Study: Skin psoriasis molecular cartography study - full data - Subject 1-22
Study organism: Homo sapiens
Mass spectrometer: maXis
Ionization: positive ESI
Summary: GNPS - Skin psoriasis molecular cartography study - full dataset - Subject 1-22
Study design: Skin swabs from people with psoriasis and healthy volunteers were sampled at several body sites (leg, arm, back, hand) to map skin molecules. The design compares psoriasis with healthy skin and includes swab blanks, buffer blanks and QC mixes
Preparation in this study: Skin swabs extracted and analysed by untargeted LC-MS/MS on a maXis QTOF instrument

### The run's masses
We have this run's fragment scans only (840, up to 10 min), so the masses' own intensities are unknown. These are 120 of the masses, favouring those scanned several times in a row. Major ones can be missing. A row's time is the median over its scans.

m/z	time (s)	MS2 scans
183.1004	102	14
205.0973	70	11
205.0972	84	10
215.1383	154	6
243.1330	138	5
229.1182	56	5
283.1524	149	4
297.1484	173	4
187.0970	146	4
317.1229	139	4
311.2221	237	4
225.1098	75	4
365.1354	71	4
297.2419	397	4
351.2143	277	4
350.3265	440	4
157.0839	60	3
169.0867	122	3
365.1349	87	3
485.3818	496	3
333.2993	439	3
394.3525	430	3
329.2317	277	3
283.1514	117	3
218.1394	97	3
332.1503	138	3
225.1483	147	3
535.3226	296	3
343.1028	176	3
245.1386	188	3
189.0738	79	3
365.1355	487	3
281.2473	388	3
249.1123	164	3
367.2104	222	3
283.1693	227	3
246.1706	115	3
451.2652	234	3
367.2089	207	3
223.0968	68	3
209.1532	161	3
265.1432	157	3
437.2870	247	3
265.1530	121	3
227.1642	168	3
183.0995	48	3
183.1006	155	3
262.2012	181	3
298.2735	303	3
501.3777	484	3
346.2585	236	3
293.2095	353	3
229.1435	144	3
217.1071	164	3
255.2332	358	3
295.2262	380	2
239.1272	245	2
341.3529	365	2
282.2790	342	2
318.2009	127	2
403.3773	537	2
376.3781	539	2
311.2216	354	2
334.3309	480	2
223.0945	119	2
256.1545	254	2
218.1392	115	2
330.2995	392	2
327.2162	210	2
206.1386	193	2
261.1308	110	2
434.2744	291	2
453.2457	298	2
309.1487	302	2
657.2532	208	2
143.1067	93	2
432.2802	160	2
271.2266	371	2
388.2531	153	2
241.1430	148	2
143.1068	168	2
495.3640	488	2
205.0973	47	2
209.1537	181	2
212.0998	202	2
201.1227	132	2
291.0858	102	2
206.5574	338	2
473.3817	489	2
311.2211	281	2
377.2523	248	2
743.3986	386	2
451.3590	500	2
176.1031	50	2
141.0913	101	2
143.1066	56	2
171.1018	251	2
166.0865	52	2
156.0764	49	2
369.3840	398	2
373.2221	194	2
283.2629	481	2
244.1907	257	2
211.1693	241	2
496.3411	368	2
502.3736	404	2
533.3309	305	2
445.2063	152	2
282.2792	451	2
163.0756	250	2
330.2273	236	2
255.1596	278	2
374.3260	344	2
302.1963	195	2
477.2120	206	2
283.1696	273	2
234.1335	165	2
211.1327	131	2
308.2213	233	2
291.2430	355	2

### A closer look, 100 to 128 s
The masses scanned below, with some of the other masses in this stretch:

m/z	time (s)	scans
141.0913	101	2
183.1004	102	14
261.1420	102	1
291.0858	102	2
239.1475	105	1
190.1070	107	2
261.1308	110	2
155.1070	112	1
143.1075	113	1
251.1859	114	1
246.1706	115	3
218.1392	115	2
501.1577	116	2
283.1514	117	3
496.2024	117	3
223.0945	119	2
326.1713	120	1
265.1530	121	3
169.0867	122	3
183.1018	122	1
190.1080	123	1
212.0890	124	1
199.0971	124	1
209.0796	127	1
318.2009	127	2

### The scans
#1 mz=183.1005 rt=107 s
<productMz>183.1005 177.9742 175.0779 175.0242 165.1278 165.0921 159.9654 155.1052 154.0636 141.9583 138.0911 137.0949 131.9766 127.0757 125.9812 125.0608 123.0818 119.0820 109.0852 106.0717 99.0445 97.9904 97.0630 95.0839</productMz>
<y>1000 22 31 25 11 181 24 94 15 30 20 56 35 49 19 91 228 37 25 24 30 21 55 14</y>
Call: Best ion formula, uncertain: C10H15O3+.

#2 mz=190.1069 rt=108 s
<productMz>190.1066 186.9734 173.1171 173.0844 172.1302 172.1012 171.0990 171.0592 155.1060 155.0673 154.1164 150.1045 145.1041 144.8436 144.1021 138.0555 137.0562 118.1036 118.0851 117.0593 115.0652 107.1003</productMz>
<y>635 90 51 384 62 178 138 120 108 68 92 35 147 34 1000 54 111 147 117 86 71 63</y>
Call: The ion is C8H16NO4+.

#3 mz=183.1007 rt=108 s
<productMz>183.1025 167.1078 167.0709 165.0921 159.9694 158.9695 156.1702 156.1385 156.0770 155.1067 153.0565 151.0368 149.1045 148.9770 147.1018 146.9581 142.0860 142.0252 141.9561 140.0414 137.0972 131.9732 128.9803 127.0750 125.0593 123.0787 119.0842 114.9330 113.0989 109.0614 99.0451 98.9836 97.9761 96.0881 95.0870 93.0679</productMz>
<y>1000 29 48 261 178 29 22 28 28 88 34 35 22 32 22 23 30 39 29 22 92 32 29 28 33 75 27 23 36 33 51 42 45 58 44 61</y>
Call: The ion is C10H15O3+.

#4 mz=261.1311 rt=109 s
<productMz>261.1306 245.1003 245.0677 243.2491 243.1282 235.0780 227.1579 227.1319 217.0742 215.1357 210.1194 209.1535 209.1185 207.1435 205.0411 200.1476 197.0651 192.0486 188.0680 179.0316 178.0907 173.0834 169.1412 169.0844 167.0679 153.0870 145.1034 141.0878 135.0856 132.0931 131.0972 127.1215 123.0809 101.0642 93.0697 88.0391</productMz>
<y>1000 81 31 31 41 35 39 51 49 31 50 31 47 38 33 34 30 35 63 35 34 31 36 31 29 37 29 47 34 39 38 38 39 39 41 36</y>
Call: Best ion formula, uncertain: C10H22NaO6+. Another ion of the same compound would help confirm this.

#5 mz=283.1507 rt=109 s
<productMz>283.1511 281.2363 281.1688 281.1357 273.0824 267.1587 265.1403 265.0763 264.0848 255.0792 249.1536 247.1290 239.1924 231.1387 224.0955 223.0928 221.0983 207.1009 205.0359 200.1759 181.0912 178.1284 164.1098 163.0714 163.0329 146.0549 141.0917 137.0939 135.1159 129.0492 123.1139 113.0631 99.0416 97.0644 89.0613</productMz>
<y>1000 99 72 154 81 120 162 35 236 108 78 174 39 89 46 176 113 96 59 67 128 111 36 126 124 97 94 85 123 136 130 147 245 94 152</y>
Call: Losses from the precursor: H2O to 265.1403, 2 H2O to 247.1290, C6H10O4 to 137.0939. Low-mass fragments fit 141.0917 C8H13O2+. No confident formula. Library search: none.

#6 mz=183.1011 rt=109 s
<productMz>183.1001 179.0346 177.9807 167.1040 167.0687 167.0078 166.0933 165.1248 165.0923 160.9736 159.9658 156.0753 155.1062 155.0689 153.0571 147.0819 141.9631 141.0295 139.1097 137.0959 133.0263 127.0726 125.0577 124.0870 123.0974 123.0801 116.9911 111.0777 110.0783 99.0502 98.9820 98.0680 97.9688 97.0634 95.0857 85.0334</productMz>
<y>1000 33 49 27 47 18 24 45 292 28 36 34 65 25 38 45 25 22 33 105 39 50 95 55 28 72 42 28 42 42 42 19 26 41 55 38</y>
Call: Likely formula C10H14O3 ([M+H]+, ion C10H15O3+).

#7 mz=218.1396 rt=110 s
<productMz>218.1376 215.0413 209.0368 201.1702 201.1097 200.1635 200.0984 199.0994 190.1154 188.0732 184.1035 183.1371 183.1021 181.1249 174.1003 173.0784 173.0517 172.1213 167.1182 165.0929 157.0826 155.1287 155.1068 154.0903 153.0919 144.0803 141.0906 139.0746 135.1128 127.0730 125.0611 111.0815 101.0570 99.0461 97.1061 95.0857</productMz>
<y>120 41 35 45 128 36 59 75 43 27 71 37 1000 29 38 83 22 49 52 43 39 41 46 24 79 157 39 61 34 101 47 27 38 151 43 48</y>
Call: Best ion formula, uncertain: C10H20NO4+.
Peaks:
  m/z 95.0857 C7H11+ loss of C3H9NO4
  m/z 139.0746 C8H11O2+
  m/z 153.0919 C9H13O2+
  m/z 155.1068 C9H15O2+ loss of CH5NO2
  m/z 183.1021 C10H15O3+ loss of H2O + NH3
  m/z 218.1376 precursor

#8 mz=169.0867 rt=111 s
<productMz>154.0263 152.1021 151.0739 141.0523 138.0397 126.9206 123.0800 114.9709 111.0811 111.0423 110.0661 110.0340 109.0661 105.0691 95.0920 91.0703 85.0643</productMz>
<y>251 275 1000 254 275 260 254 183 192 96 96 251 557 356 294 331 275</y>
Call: Likely formula C9H12O3 ([M+H]+, ion C9H13O3+).

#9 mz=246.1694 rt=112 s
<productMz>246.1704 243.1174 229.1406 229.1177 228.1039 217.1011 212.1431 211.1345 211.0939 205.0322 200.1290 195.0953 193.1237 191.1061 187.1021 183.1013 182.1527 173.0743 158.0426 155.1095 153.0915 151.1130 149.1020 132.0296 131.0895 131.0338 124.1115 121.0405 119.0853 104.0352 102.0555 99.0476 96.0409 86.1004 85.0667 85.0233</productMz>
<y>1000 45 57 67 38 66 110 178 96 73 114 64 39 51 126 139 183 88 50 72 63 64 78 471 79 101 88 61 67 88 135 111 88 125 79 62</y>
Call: Best ion formula, uncertain: C12H24NO4+.

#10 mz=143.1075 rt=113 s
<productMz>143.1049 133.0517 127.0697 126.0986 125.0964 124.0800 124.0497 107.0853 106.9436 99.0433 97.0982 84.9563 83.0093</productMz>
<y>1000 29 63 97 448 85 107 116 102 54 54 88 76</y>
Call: Losses from the precursor: H2O to 125.0964, 2 H2O to 107.0853. Candidate ion formulas, none certain: C8H15O2+ 0.84. The first would be C8H14O2 as [M+H]+. If C8H15O2+: fragments: 125.0964 C8H13O+, 107.0853 C8H11+, 99.0433 C5H7O2+. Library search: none.

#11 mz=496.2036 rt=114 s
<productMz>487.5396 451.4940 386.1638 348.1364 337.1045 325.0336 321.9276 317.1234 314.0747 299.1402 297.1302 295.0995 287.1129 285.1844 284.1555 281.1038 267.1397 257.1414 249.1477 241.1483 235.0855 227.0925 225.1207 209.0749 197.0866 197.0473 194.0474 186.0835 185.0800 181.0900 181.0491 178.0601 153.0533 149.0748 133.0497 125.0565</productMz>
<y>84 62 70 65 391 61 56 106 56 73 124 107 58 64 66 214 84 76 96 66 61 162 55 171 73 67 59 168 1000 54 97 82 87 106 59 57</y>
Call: [M+NH4]+ of C20H30O13; a weak lead is Kelampayoside A, COc1cc(OC2OC(COC3OCC(O)(CO)C3O)C(O)C(O)C2O)cc(OC)c1OC or something close to it.

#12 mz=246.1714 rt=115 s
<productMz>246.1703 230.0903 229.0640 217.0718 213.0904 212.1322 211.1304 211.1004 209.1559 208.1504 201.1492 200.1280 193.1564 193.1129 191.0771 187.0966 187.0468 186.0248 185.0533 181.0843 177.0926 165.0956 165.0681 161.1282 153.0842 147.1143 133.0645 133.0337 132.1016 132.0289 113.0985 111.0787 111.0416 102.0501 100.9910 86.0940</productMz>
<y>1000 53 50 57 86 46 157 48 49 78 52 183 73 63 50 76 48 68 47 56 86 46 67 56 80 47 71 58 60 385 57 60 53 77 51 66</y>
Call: Best ion formula, uncertain: C12H24NO4+. This scan alone may not settle the call.

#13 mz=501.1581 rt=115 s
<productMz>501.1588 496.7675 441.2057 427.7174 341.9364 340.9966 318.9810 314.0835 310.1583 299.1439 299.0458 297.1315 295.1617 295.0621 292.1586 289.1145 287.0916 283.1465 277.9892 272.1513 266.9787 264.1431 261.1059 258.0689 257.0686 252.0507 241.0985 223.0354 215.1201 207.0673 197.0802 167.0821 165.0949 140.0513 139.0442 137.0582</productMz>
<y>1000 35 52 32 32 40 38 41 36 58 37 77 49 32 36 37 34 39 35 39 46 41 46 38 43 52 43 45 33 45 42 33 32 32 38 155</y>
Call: Comes out with scan 11, and together they fit one molecule, C20H30O13, as [M+NH4]+ there and [M+Na]+ here. The ion is then C20H30NaO13+.

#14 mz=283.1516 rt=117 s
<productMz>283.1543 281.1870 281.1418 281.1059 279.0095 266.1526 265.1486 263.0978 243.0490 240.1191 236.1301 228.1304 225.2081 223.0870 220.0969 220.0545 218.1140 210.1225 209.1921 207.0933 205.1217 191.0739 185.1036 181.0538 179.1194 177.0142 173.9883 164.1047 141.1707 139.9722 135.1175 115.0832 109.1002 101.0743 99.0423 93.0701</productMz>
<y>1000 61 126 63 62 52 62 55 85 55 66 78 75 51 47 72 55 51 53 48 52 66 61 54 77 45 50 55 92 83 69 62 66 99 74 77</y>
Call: Best ion formula, uncertain: C15H23O5+. This scan alone may not settle the call.

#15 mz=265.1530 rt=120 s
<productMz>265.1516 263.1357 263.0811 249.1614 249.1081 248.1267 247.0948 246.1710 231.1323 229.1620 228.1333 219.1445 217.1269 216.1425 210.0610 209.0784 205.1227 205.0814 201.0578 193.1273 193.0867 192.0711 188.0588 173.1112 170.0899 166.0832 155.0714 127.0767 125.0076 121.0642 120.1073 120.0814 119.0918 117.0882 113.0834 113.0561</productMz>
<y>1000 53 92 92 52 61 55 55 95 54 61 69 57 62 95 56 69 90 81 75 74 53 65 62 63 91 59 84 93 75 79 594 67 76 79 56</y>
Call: Losses from the precursor: NH3 to 248.1267. Candidate ion formulas, none certain: C14H21N2O3+ 0.58. The first would be C14H20N2O3 as [M+H]+. If C14H21N2O3+: peaks explained: 248.1267 C14H18NO3+, 205.1227 C13H17O2+, 193.0867 C11H13O3+, 155.0714 C8H11O3+, 121.0642 C8H9O+, 120.0814 C8H10N+. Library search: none.

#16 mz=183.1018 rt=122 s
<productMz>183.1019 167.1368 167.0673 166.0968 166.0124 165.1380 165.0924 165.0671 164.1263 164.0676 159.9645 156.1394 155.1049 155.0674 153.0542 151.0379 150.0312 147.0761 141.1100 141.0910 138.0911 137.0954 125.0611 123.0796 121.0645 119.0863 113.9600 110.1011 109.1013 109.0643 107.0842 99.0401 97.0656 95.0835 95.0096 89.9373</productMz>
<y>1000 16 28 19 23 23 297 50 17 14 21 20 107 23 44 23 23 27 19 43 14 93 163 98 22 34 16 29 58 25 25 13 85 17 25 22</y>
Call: The ion is C10H15O3+. This scan alone may not settle the call.

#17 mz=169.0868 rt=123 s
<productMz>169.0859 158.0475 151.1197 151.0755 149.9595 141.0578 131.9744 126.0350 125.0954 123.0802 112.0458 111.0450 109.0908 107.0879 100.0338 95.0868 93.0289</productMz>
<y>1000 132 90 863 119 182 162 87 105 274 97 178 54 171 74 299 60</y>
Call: Likely formula C9H12O3 ([M+H]+, ion C9H13O3+).
Possible structures (probability):
  2-(3H-furan-2-ylidene)pentanoic acid, CCCC(C(=O)O)=C1CC=CO1 as [M+H]+ (0.10)
  dihydroaspyrone, CC(O)CC1=CC(O)C(C)OC1=O as [M+H-H2O]+ (0.04)
  6-formyl-2-methylcyclohex-3-ene-1-carboxylic acid, CC1C=CCC(C=O)C1C(=O)O as [M+H]+ (0.04)
  something else (0.82)
Peaks:
  m/z 111.0450 C6H7O2+ loss of C3H6O
  m/z 123.0802 C8H11O+ loss of CH2O2
  m/z 125.0954 C8H13O+ loss of CO2
  m/z 151.0755 C9H11O2+ loss of H2O
  m/z 169.0859 precursor

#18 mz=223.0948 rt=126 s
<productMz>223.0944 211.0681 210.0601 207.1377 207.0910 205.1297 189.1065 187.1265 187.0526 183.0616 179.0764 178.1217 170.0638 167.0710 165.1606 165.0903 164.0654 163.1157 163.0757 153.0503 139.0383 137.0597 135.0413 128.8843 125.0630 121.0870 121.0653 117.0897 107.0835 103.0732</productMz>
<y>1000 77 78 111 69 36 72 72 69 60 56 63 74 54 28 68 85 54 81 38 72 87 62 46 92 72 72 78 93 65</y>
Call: Best ion formula, uncertain: C10H16NaO4+. This scan alone may not settle the call.

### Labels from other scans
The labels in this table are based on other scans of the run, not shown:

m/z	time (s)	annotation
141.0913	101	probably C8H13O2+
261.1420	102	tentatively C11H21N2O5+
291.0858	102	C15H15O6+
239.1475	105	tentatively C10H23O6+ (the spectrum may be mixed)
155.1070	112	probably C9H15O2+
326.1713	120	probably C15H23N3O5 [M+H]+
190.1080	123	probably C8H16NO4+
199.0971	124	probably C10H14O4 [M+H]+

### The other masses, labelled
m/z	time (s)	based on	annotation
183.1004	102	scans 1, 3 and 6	probably C10H14O3 [M+H]+
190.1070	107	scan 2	probably C8H16NO4+
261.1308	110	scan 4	tentatively C10H22NaO6+
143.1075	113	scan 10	not assigned
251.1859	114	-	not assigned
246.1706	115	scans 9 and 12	tentatively C12H24NO4+
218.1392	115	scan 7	tentatively C10H20NO4+
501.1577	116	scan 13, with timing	probably [M+Na]+ of the molecule that gives 496.2024 (tentatively Kelampayoside A or an isomer)
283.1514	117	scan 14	tentatively C15H23O5+
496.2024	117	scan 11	tentatively Kelampayoside A or an isomer, C20H30O13 [M+NH4]+
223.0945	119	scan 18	tentatively C10H16NaO4+
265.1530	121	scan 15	not assigned
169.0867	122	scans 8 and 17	probably C9H12O3 [M+H]+
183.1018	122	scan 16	probably C10H15O3+
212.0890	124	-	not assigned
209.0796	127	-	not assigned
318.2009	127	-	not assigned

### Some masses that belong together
- At 117 s, 2 masses probably come from one molecule, tentatively Kelampayoside A or an isomer (C20H30O13): 496.2024 [M+NH4]+ and 501.1577 [M+Na]+.